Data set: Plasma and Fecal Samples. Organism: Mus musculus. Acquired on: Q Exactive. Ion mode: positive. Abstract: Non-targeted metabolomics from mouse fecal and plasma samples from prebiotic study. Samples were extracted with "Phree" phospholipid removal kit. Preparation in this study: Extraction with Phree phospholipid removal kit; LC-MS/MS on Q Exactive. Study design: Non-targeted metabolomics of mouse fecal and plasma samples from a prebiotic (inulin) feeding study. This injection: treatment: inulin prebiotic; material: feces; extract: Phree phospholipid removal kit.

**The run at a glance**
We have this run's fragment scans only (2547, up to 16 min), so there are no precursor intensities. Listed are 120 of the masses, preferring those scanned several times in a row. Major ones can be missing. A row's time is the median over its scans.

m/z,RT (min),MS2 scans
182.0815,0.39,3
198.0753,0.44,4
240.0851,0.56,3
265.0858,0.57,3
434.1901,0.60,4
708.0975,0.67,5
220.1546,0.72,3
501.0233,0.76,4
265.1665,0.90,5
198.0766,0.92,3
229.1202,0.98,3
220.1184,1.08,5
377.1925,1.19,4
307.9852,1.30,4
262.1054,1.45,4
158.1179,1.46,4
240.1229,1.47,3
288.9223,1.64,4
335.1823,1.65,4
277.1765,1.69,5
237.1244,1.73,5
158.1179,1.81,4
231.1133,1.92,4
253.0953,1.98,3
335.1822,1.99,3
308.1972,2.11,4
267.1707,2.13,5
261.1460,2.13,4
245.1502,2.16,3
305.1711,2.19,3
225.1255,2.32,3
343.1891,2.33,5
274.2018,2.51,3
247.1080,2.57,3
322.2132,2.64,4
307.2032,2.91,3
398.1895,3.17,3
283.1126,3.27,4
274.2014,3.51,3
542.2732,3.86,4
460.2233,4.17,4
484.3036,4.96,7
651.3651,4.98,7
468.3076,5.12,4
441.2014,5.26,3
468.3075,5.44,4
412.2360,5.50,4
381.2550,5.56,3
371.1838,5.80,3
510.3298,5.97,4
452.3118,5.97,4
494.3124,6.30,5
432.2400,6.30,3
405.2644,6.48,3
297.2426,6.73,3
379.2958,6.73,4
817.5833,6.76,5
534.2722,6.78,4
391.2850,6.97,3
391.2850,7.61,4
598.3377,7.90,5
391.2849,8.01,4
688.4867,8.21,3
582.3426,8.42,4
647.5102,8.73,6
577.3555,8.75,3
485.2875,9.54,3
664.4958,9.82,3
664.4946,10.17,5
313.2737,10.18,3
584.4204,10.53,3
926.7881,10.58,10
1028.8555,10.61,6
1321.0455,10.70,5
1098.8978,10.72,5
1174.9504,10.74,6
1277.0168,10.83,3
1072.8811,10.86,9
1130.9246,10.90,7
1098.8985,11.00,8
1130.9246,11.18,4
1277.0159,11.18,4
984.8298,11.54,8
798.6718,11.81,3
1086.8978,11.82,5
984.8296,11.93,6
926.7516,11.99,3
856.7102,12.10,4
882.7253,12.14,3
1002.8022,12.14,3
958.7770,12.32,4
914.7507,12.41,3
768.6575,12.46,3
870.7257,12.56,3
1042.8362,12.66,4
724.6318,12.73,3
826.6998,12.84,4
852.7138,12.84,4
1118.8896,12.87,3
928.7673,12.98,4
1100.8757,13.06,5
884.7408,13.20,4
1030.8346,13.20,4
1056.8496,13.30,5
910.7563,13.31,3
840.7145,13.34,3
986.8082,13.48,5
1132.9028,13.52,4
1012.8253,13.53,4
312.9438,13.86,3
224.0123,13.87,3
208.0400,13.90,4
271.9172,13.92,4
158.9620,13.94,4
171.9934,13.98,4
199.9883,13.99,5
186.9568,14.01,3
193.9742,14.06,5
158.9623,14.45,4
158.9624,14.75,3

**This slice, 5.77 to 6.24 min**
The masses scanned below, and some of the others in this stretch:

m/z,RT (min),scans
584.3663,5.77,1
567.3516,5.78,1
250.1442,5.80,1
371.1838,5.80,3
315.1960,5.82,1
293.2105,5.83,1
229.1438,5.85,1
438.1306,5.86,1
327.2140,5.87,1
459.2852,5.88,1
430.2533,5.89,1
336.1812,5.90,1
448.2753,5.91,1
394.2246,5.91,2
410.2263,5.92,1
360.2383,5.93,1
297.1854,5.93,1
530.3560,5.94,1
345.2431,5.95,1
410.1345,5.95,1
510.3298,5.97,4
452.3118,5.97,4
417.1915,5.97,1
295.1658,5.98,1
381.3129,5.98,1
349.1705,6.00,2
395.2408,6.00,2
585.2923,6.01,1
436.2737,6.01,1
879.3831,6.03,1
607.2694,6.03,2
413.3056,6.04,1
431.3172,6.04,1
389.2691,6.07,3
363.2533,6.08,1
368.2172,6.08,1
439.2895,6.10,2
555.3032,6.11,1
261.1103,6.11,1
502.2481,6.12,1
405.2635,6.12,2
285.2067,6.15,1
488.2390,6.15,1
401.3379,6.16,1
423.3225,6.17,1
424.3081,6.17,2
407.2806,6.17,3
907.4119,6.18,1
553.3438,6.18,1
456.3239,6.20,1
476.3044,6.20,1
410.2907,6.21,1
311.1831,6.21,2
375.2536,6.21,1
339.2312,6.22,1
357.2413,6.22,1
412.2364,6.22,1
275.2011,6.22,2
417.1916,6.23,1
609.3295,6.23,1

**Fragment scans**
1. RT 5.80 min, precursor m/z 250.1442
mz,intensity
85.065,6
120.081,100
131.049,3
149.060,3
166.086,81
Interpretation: Composition C14H20NO3+; not identified further. Likely class: Carboxylic acids and derivatives.
Peak formulas, by exact mass: m/z 85.065 C5H9O+ | m/z 120.081 C8H10N+ | m/z 166.086 C9H12NO2+ (C5H8O lost)

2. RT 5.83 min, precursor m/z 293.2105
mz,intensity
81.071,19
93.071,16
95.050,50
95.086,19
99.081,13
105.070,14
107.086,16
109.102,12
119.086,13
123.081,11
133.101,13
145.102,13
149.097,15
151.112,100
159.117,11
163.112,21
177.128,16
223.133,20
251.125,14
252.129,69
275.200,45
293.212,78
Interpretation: Composition C18H29O3+; not identified further.
Peak formulas, by exact mass: m/z 81.071 C6H9+ | m/z 93.071 C7H9+ | m/z 95.050 C6H7O+ | m/z 95.086 C7H11+ | m/z 99.081 C6H11O+ | m/z 105.070 C8H9+ | m/z 107.086 C8H11+ | m/z 109.102 C8H13+ | m/z 119.086 C9H11+ | m/z 123.081 C8H11O+ | m/z 133.101 C10H13+ | m/z 145.102 C11H13+ | m/z 149.097 C10H13O+ | m/z 151.112 C10H15O+ | m/z 159.117 C12H15+ | m/z 163.112 C11H15O+ | m/z 177.128 C12H17O+ | m/z 223.133 C13H19O3+ (C5H10 lost) | m/z 275.200 C18H27O2+ (H2O lost) | m/z 293.212 C18H29O3+ (precursor)

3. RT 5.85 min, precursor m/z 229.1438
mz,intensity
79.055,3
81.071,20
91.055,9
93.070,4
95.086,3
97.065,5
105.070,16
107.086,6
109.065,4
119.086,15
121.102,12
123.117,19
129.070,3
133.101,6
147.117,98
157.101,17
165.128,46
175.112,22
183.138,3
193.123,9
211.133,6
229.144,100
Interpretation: [M+H]+ of C12H20O4. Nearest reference: FA 12:2;O2; the fit is partial. (fatty acid).
Peak formulas, by exact mass: m/z 79.055 C6H7+ | m/z 81.071 C6H9+ | m/z 91.055 C7H7+ | m/z 93.070 C7H9+ | m/z 95.086 C7H11+ | m/z 97.065 C6H9O+ | m/z 105.070 C8H9+ | m/z 107.086 C8H11+ | m/z 109.065 C7H9O+ | m/z 119.086 C9H11+ | m/z 121.102 C9H13+ | m/z 123.117 C9H15+ | m/z 129.070 C10H9+ | m/z 133.101 C10H13+ | m/z 147.117 C11H15+ | m/z 157.101 C12H13+ | m/z 165.128 C11H17O+ (CH2O2 + H2O lost) | m/z 175.112 C12H15O+ (3 H2O lost) | m/z 183.138 C11H19O2+ (CH2O2 lost) | m/z 193.123 C12H17O2+ (2 H2O lost) | m/z 229.144 C12H21O4+ (precursor)

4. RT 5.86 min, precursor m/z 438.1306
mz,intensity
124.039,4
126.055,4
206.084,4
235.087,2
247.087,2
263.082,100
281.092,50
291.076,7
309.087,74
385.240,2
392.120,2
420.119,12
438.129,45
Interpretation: Likely formula C22H19N3O7 ([M+H]+, ion C22H20N3O7+). Likely class: Carboxylic acids and derivatives.
Chance of each structure for C22H19N3O7 [M+H]+: 21% O=C(O)CCC(NC(=O)c1cc2c([nH]c3ccccc32)c(-c2ccc(CO)o2)n1)C(=O)O (in silico) | 79% none of these
Peak formulas, by exact mass: m/z 126.055 C6H8NO2+ | m/z 263.082 C16H11N2O2+ | m/z 281.092 C16H13N2O3+ | m/z 291.076 C17H11N2O3+ | m/z 309.087 C17H13N2O4+ | m/z 420.119 C22H18N3O6+ (H2O lost) | m/z 438.129 C22H20N3O7+ (precursor)

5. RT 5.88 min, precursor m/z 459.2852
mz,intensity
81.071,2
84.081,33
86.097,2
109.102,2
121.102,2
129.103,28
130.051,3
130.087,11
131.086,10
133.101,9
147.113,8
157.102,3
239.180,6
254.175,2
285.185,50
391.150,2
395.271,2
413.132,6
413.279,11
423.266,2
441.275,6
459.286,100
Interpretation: Best formula C26H38N2O5 as [M+H]+; not identified further.
Peak formulas, by exact mass: m/z 84.081 C5H10N+ | m/z 86.097 C5H12N+ | m/z 129.103 C6H13N2O+ | m/z 130.051 C5H8NO3+ | m/z 130.087 C6H12NO2+ | m/z 131.086 C10H11+ | m/z 133.101 C10H13+ | m/z 147.113 C6H15N2O2+ | m/z 157.102 C12H13+ | m/z 239.180 C18H23+ | m/z 254.175 C14H24NO3+ | m/z 285.185 C19H25O2+ | m/z 395.271 C25H35N2O2+ (CH2O2 + H2O lost) | m/z 413.279 C25H37N2O3+ (CH2O2 lost) | m/z 423.266 C26H35N2O3+ (2 H2O lost) | m/z 441.275 C26H37N2O4+ (H2O lost) | m/z 459.286 C26H39N2O5+ (precursor)

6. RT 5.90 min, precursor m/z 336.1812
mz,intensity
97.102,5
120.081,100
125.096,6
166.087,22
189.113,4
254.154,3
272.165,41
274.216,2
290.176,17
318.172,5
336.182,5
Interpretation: Level 3: related to the [M+H]+ ion of 3-hydroxynonanoyl phenylalanine, CCCCCCC(O)CC(=O)NC(Cc1ccccc1)C(=O)O, with +O -H2 (+13.9793 Da). Formula C18H25NO5, [M+H]+. Treat the relationship as a lead only.
Peak formulas, by exact mass: m/z 97.102 C7H13+ | m/z 120.081 C8H10N+ | m/z 125.096 C8H13O+ | m/z 166.087 C9H12NO2+ | m/z 272.165 C17H22NO2+ (CH2O2 + H2O lost) | m/z 290.176 C17H24NO3+ (CH2O2 lost) | m/z 318.172 C18H24NO4+ (H2O lost) | m/z 336.182 C18H26NO5+ (precursor)

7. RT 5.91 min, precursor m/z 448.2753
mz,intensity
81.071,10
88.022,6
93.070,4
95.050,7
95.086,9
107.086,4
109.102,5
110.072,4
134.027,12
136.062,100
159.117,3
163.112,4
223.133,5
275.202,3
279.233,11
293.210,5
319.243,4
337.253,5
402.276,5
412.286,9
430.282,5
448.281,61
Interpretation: Low-mass fragments fit 136.062 C5H6N5+, 109.102 C8H13+, 95.086 C7H11+, 95.050 C6H7O+, 81.071 C6H9+. Possible markers: 136.062 (protonated adenine).

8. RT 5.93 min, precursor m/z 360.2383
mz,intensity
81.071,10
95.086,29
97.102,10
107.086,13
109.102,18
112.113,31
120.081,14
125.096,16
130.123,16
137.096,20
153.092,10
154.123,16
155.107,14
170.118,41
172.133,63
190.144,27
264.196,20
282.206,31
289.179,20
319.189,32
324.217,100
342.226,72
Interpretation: Likely formula C18H33NO6 ([M+H]+, ion C18H34NO6+).
Peak formulas, by exact mass: m/z 81.071 C6H9+ | m/z 95.086 C7H11+ | m/z 97.102 C7H13+ | m/z 107.086 C8H11+ | m/z 109.102 C8H13+ | m/z 112.113 C7H14N+ | m/z 120.081 C8H10N+ | m/z 125.096 C8H13O+ | m/z 130.123 C7H16NO+ | m/z 137.096 C9H13O+ | m/z 153.092 C9H13O2+ | m/z 154.123 C9H16NO+ | m/z 155.107 C9H15O2+ | m/z 170.118 C9H16NO2+ | m/z 172.133 C9H18NO2+ | m/z 190.144 C9H20NO3+ | m/z 264.196 C16H26NO2+ | m/z 282.206 C16H28NO3+ (C2H6O3 lost) | m/z 289.179 C18H25O3+ | m/z 324.217 C18H30NO4+ (2 H2O lost)

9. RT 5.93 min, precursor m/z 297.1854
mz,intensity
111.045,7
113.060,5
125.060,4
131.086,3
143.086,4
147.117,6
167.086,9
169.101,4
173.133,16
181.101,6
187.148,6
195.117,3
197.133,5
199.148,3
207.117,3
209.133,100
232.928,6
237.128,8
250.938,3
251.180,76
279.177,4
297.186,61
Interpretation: Likely formula C20H24O2 ([M+H]+, ion C20H25O2+).
Chance of each structure for C20H24O2 [M+H]+: 44% CC(C)c1ccc2c(c1)CCC1C3=C(CCC21C)C(=O)OC3 | 56% none of these
Peak formulas, by exact mass: m/z 111.045 C6H7O2+ | m/z 113.060 C6H9O2+ | m/z 147.117 C11H15+ | m/z 167.086 C13H11+ | m/z 173.133 C13H17+ | m/z 181.101 C14H13+ | m/z 187.148 C14H19+ | m/z 197.133 C15H17+ | m/z 209.133 C16H17+ (C4H8O2 lost) | m/z 237.128 C17H17O+ (C3H8O lost) | m/z 251.180 C19H23+ (CH2O2 lost) | m/z 297.186 C20H25O2+ (precursor)

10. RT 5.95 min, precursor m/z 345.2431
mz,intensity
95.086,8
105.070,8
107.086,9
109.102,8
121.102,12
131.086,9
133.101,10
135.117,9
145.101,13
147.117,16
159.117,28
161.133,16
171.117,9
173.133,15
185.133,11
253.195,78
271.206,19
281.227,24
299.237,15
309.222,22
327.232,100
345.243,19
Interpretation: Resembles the [M+H-H2O]+ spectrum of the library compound (CC1(C(=O)O)CCCC2(C)C1CCC13CC(CCC21)C1(CO)OC31, m/z 317.2111); the precursor differs by +C2H4. That gives C22H33O3+. The formula is firmer than the structure.
Peak formulas, by exact mass: m/z 95.086 C7H11+ | m/z 105.070 C8H9+ | m/z 107.086 C8H11+ | m/z 109.102 C8H13+ | m/z 121.102 C9H13+ | m/z 131.086 C10H11+ | m/z 133.101 C10H13+ | m/z 135.117 C10H15+ | m/z 145.101 C11H13+ | m/z 147.117 C11H15+ | m/z 159.117 C12H15+ | m/z 161.133 C12H17+ | m/z 171.117 C13H15+ | m/z 173.133 C13H17+ | m/z 185.133 C14H17+ | m/z 253.195 C19H25+ (C3H8O3 lost) | m/z 271.206 C19H27O+ (C3H6O2 lost) | m/z 281.227 C21H29+ (CH2O2 + H2O lost) | m/z 299.237 C21H31O+ (CH2O2 lost) | m/z 309.222 C22H29O+ (2 H2O lost) | m/z 327.232 C22H31O2+ (H2O lost) | m/z 345.243 C22H33O3+ (precursor)

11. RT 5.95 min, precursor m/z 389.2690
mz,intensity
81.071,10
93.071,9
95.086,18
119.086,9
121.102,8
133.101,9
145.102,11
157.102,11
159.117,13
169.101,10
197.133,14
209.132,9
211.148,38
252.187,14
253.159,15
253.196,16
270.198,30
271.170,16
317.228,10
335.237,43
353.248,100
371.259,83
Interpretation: Composition C24H37O4+; not identified further. Likely class: Steroids and steroid derivatives.
Peak formulas, by exact mass: m/z 81.071 C6H9+ | m/z 93.071 C7H9+ | m/z 95.086 C7H11+ | m/z 119.086 C9H11+ | m/z 121.102 C9H13+ | m/z 133.101 C10H13+ | m/z 145.102 C11H13+ | m/z 157.102 C12H13+ | m/z 159.117 C12H15+ | m/z 169.101 C13H13+ | m/z 197.133 C15H17+ | m/z 209.132 C16H17+ | m/z 211.148 C16H19+ | m/z 252.187 C19H24+• | m/z 253.196 C19H25+ | m/z 270.198 C19H26O+• | m/z 271.170 C18H23O2+ | m/z 317.228 C24H29+ | m/z 335.237 C24H31O+ (3 H2O lost) | m/z 353.248 C24H33O2+ (2 H2O lost) | m/z 371.259 C24H35O3+ (H2O lost)

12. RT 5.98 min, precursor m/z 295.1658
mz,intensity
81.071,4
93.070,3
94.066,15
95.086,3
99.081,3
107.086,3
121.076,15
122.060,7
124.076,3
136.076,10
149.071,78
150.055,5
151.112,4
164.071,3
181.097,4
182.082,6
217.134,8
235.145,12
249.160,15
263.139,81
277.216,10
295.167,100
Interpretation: Composition C15H23N2O4+; not identified further.
Peak formulas, by exact mass: m/z 81.071 C6H9+ | m/z 94.066 C6H8N+ | m/z 99.081 C6H11O+ | m/z 121.076 C7H9N2+ | m/z 122.060 C7H8NO+ | m/z 124.076 C7H10NO+ | m/z 136.076 C8H10NO+ | m/z 149.071 C8H9N2O+ | m/z 150.055 C8H8NO2+ | m/z 151.112 C10H15O+ | m/z 164.071 C9H10NO2+ | m/z 181.097 C9H13N2O2+ | m/z 182.082 C9H12NO3+ | m/z 217.134 C13H17N2O+ (C2H6O3 lost) | m/z 235.145 C13H19N2O2+ (C2H4O2 lost) | m/z 249.160 C14H21N2O2+ (CH2O2 lost) | m/z 263.139 C14H19N2O3+ (CH4O lost) | m/z 295.167 C15H23N2O4+ (precursor)

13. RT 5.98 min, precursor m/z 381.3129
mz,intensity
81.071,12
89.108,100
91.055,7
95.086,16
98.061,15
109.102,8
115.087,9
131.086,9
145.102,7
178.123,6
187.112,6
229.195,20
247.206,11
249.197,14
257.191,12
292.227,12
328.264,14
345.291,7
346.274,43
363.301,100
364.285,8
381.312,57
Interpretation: Composition C22H41N2O3+; not identified further.
Chance of each structure for C22H40N2O3 [M+H]+: 17% CCCCCC(O)C=CC1CCC(=O)C1CCCCC(=O)NCCCCN (in silico) | 83% none of these
Peak formulas, by exact mass: m/z 81.071 C6H9+ | m/z 89.108 C4H13N2+ | m/z 91.055 C7H7+ | m/z 95.086 C7H11+ | m/z 98.061 C5H8NO+ | m/z 109.102 C8H13+ | m/z 115.087 C5H11N2O+ | m/z 131.086 C10H11+ | m/z 145.102 C11H13+ | m/z 178.123 C11H16NO+ | m/z 187.112 C13H15O+ | m/z 247.206 C17H27O+ | m/z 249.197 C15H25N2O+ | m/z 292.227 C18H30NO2+ (C4H11NO lost) | m/z 328.264 C22H34NO+ (2 H2O + NH3 lost) | m/z 345.291 C22H37N2O+ (2 H2O lost) | m/z 346.274 C22H36NO2+ (H2O + NH3 lost) | m/z 363.301 C22H39N2O2+ (H2O lost) | m/z 364.285 C22H38NO3+ (NH3 lost) | m/z 381.312 C22H41N2O3+ (precursor)

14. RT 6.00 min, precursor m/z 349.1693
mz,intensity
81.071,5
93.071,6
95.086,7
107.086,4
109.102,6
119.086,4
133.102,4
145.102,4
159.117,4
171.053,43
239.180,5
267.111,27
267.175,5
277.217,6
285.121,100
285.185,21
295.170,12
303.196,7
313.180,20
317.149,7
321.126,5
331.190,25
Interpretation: Low-mass fragments fit 109.102 C8H13+, 95.086 C7H11+, 93.071 C7H9+, 81.071 C6H9+.

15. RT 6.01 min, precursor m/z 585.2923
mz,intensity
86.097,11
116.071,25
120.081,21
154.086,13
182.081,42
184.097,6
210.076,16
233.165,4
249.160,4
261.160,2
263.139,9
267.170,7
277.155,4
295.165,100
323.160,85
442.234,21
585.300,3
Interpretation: Likely formula C30H40N4O8 ([M+H]+, ion C30H41N4O8+).
Peak formulas, by exact mass: m/z 86.097 C5H12N+ | m/z 116.071 C5H10NO2+ | m/z 120.081 C8H10N+ | m/z 154.086 C8H12NO2+ | m/z 182.081 C9H12NO3+ | m/z 184.097 C9H14NO3+ | m/z 210.076 C10H12NO4+ | m/z 233.165 C14H21N2O+ | m/z 249.160 C14H21N2O2+ | m/z 263.139 C14H19N2O3+ | m/z 267.170 C14H23N2O3+ | m/z 277.155 C15H21N2O3+ | m/z 295.165 C15H23N2O4+ | m/z 323.160 C16H23N2O5+ | m/z 442.234 C24H32N3O5+ | m/z 585.300 C30H41N4O8+ (precursor)

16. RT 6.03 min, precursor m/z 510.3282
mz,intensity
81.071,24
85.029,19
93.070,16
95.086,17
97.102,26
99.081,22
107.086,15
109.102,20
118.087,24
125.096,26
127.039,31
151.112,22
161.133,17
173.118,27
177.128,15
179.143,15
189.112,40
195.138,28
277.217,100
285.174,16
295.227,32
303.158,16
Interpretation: Composition C24H48NO10+; not identified further.
Peak formulas, by exact mass: m/z 81.071 C6H9+ | m/z 85.029 C4H5O2+ | m/z 93.070 C7H9+ | m/z 95.086 C7H11+ | m/z 97.102 C7H13+ | m/z 99.081 C6H11O+ | m/z 107.086 C8H11+ | m/z 109.102 C8H13+ | m/z 125.096 C8H13O+ | m/z 127.039 C6H7O3+ | m/z 151.112 C10H15O+ | m/z 161.133 C12H17+ | m/z 173.118 C9H17O3+ | m/z 177.128 C12H17O+ | m/z 179.143 C12H19O+ | m/z 189.112 C9H17O4+ | m/z 195.138 C12H19O2+ | m/z 277.217 C18H29O2+

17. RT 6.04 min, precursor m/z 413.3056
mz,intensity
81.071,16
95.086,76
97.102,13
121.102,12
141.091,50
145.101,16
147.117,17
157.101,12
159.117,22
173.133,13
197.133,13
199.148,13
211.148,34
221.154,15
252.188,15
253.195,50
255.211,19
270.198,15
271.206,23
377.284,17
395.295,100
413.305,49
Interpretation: Level 3: related to the [M+H-2H2O]+ ion of Anhydroscymnol, CC(CCC1OCC1CO)C1CCC2C3C(O)CC4CC(O)CCC4(C)C3CC(O)C12C, with -H2 (-2.0157 Da). That gives C27H41O3+. Treat the relationship as a lead only.
Peak formulas, by exact mass: m/z 121.102 C9H13+ | m/z 141.091 C8H13O2+ | m/z 145.101 C11H13+ | m/z 147.117 C11H15+ | m/z 157.101 C12H13+ | m/z 159.117 C12H15+ | m/z 173.133 C13H17+ | m/z 197.133 C15H17+ | m/z 199.148 C15H19+ | m/z 211.148 C16H19+ | m/z 252.188 C19H24+• | m/z 253.195 C19H25+ | m/z 255.211 C19H27+ | m/z 271.206 C19H27O+ | m/z 377.284 C27H37O+ (2 H2O lost) | m/z 395.295 C27H39O2+ (H2O lost) | m/z 413.305 C27H41O3+ (precursor)

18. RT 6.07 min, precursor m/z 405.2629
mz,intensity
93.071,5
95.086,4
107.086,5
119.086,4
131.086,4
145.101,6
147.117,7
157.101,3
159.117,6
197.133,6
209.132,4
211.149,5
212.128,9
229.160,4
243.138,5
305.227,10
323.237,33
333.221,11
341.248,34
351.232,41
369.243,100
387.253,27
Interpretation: [M+H]+, C24H36O5, CC(CCC(=O)O)C1CCC2C3C(=O)CC4CC(O)CCC4(C)C3CC(=O)C12C, 3a-7,12-diketo-cholanic-acid [level 2]. Class: Steroids and steroid derivatives.
Peak formulas, by exact mass: m/z 93.071 C7H9+ | m/z 95.086 C7H11+ | m/z 107.086 C8H11+ | m/z 119.086 C9H11+ | m/z 131.086 C10H11+ | m/z 145.101 C11H13+ | m/z 147.117 C11H15+ | m/z 157.101 C12H13+ | m/z 159.117 C12H15+ | m/z 197.133 C15H17+ | m/z 209.132 C16H17+ | m/z 211.149 C16H19+ | m/z 229.160 C16H21O+ | m/z 243.138 C16H19O2+ | m/z 305.227 C23H29+ | m/z 323.237 C23H31O+ | m/z 333.221 C24H29O+ | m/z 341.248 C23H33O2+ (CH2O2 + H2O lost) | m/z 351.232 C24H31O2+ (3 H2O lost) | m/z 369.243 C24H33O3+ (2 H2O lost) | m/z 387.253 C24H35O4+ (H2O lost)

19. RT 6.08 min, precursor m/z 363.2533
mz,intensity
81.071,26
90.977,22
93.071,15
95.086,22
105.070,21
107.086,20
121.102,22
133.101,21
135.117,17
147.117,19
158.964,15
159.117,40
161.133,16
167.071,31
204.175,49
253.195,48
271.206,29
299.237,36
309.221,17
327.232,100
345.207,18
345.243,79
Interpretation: Mass differences fit H2O to 345.243, 2 H2O to 327.232, 3 H2O to 309.221, CH2O2 + H2O to 299.237. Low-mass fragments fit 161.133 C12H17+, 159.117 C12H15+, 147.117 C11H15+, 135.117 C10H15+, 133.101 C10H13+, 121.102 C9H13+, 107.086 C8H11+, 105.070 C8H9+, 95.086 C7H11+, 93.071 C7H9+, 81.071 C6H9+.

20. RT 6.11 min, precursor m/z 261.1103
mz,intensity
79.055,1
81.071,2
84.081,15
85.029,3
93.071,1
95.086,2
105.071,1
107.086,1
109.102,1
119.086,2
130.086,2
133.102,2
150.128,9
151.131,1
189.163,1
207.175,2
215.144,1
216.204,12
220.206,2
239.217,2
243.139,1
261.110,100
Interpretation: Low-mass fragments fit 133.102 C10H13+, 119.086 C9H11+, 109.102 C8H13+, 107.086 C8H11+, 105.071 C8H9+, 95.086 C7H11+, 93.071 C7H9+, 85.029 C4H5O2+, 84.081 C5H10N+, 81.071 C6H9+, 79.055 C6H7+. Possible markers: 84.081 (lysine or pipecolate immonium).

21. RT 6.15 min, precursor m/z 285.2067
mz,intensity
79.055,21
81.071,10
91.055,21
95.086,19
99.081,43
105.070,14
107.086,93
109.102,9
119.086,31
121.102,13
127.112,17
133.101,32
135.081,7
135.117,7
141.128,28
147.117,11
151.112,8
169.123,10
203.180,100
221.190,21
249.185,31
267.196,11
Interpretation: Likely formula C16H28O4 ([M+H]+, ion C16H29O4+).
Peak formulas, by exact mass: m/z 79.055 C6H7+ | m/z 81.071 C6H9+ | m/z 91.055 C7H7+ | m/z 95.086 C7H11+ | m/z 99.081 C6H11O+ | m/z 105.070 C8H9+ | m/z 107.086 C8H11+ | m/z 109.102 C8H13+ | m/z 119.086 C9H11+ | m/z 121.102 C9H13+ | m/z 127.112 C8H15O+ | m/z 133.101 C10H13+ | m/z 135.081 C9H11O+ | m/z 135.117 C10H15+ | m/z 141.128 C9H17O+ | m/z 147.117 C11H15+ | m/z 151.112 C10H15O+ | m/z 169.123 C10H17O2+ | m/z 203.180 C15H23+ | m/z 221.190 C15H25O+ (CH2O2 + H2O lost) | m/z 249.185 C16H25O2+ (2 H2O lost) | m/z 267.196 C16H27O3+ (H2O lost)

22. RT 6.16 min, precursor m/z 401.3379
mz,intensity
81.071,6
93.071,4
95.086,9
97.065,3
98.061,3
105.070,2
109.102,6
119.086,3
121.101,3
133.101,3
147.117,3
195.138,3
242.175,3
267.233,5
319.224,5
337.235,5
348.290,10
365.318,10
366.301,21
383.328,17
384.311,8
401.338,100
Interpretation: Likely formula C22H44N2O4 ([M+H]+, ion C22H45N2O4+).
Peak formulas, by exact mass: m/z 81.071 C6H9+ | m/z 93.071 C7H9+ | m/z 95.086 C7H11+ | m/z 97.065 C6H9O+ | m/z 98.061 C5H8NO+ | m/z 105.070 C8H9+ | m/z 109.102 C8H13+ | m/z 119.086 C9H11+ | m/z 121.101 C9H13+ | m/z 133.101 C10H13+ | m/z 147.117 C11H15+ | m/z 195.138 C12H19O2+ | m/z 242.175 C13H24NO3+ | m/z 267.233 C17H31O2+ | m/z 348.290 C22H38NO2+ (2 H2O + NH3 lost) | m/z 365.318 C22H41N2O2+ (2 H2O lost) | m/z 366.301 C22H40NO3+ (H2O + NH3 lost) | m/z 383.328 C22H43N2O3+ (H2O lost) | m/z 384.311 C22H42NO4+ (NH3 lost) | m/z 401.338 C22H45N2O4+ (precursor)

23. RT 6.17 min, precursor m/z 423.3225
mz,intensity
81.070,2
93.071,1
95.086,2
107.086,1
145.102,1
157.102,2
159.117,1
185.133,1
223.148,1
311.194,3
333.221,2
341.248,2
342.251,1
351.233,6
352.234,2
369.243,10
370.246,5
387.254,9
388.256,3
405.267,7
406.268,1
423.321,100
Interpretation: Low-mass fragments fit 159.117 C12H15+, 157.102 C12H13+, 145.102 C11H13+, 107.086 C8H11+, 95.086 C7H11+, 93.071 C7H9+, 81.070 C6H9+.

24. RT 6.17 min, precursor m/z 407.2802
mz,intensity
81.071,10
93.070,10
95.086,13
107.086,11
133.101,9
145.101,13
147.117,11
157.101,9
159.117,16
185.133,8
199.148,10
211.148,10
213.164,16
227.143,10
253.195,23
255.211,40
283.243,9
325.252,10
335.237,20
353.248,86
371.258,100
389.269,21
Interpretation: Likely formula C24H38O5 ([M+H]+, ion C24H39O5+). Likely class: Steroids and steroid derivatives.
Peak formulas, by exact mass: m/z 81.071 C6H9+ | m/z 93.070 C7H9+ | m/z 95.086 C7H11+ | m/z 107.086 C8H11+ | m/z 133.101 C10H13+ | m/z 145.101 C11H13+ | m/z 147.117 C11H15+ | m/z 157.101 C12H13+ | m/z 159.117 C12H15+ | m/z 185.133 C14H17+ | m/z 199.148 C15H19+ | m/z 211.148 C16H19+ | m/z 213.164 C16H21+ | m/z 255.211 C19H27+ | m/z 283.243 C21H31+ | m/z 325.252 C23H33O+ | m/z 335.237 C24H31O+ | m/z 353.248 C24H33O2+ (3 H2O lost) | m/z 371.258 C24H35O3+ (2 H2O lost) | m/z 389.269 C24H37O4+ (H2O lost)

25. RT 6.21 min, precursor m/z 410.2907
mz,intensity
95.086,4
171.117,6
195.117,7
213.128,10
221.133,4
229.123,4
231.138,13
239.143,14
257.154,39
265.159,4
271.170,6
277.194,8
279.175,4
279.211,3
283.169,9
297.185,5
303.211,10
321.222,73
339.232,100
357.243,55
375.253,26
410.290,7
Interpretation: Likely formula C23H36O5 ([M+NH4]+, ion C23H40NO5+). Likely class: Steroids and steroid derivatives.
Chance of each structure for C23H36O5 [M+NH4]+: 48% CC(CC(=O)O)C1CCC2C3C(=O)CC4CC(O)CCC4(C)C3CC(O)C12C | 5% CC12CCC(O)CC1CC(=O)C1C2CC(O)C2(C)C(CCCC(=O)O)CCC12 | 4% CC(CCC(=O)O)C1CCC2C3C(O)CC4CC(O)CCC4(C)C3CC3OC312 | 43% none of these
Peak formulas, by exact mass: m/z 171.117 C13H15+ | m/z 195.117 C15H15+ | m/z 213.128 C15H17O+ | m/z 221.133 C17H17+ | m/z 297.185 C20H25O2+ | m/z 321.222 C23H29O+ | m/z 339.232 C23H31O2+ | m/z 357.243 C23H33O3+ (2 H2O + NH3 lost) | m/z 375.253 C23H35O4+ (H2O + NH3 lost) | m/z 410.290 C23H40NO5+ (precursor)

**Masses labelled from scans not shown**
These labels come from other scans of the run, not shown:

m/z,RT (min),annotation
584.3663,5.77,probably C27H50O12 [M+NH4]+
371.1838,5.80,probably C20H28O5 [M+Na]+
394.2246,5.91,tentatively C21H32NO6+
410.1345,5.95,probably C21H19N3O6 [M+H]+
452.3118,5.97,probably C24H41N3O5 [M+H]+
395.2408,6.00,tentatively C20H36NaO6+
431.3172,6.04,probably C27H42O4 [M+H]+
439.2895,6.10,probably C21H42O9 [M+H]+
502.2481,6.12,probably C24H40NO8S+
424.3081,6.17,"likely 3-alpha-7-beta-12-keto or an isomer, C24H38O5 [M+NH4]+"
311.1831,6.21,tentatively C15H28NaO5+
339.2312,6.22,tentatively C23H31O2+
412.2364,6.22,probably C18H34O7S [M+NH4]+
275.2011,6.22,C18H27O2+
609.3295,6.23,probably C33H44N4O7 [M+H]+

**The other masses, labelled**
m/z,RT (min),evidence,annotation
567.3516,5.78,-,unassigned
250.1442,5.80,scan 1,C14H20NO3+
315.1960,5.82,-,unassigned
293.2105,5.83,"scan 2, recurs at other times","C18H29O3+ (perhaps background, or a peak's tail)"
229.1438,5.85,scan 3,"tentatively FA 12:2;O2 or an isomer, C12H20O4 [M+H]+"
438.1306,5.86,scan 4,probably C22H19N3O7 [M+H]+
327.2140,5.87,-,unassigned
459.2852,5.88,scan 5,probably C26H38N2O5 [M+H]+
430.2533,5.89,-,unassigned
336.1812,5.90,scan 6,probably C18H25NO5 [M+H]+
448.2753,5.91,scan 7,unassigned
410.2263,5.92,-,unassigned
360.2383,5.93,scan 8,probably C18H33NO6 [M+H]+
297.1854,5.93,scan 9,probably C20H24O2 [M+H]+
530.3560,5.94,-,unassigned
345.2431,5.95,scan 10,C22H33O3+
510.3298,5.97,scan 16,C24H48NO10+
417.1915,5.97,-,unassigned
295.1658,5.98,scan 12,C15H23N2O4+
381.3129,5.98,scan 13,C22H41N2O3+
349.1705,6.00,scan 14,unassigned
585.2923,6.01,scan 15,probably C30H40N4O8 [M+H]+
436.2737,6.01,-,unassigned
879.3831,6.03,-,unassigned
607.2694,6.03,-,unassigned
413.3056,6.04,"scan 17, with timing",probably [M+H-H2O]+ of the molecule that gives 431.3172 (C27H42O4)
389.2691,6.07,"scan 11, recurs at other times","C24H37O4+ (perhaps background, or a peak's tail)"
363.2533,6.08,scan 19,unassigned
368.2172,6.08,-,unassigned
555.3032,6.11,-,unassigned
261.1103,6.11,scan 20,unassigned
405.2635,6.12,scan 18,"putatively 3a-7,12-diketo-cholanic-acid, C24H36O5 [M+H]+"
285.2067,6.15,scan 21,probably C16H28O4 [M+H]+
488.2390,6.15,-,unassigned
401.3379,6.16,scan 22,probably C22H44N2O4 [M+H]+
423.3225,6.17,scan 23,unassigned
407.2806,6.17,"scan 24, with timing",probably [M+H]+ of the molecule that gives 424.3081 (likely 3-alpha-7-beta-12-keto or an isomer)
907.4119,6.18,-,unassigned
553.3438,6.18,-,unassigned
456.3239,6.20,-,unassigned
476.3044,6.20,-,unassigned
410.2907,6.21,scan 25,probably C23H36O5 [M+NH4]+
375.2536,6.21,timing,probably [M+H-H2O]+ of the molecule that gives 410.2907 (C23H36O5)
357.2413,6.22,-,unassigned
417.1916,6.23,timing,probably [M+Na]+ of the molecule that gives 412.2364 (C18H34O7S)

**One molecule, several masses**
- At 6.04 min, 2 masses probably come from one molecule, C27H42O4: 431.3172 [M+H]+ and 413.3056 [M+H-H2O]+.
- At 6.17 min, 2 masses probably come from one molecule, likely 3-alpha-7-beta-12-keto or an isomer (C24H38O5): 424.3081 [M+NH4]+ and 407.2806 [M+H]+.
- At 6.21 min, 2 masses probably come from one molecule, C23H36O5: 410.2907 [M+NH4]+ and 375.2536 [M+H-H2O]+.
- At 6.22 min, 2 masses probably come from one molecule, C18H34O7S: 412.2364 [M+NH4]+ and 417.1916 [M+Na]+.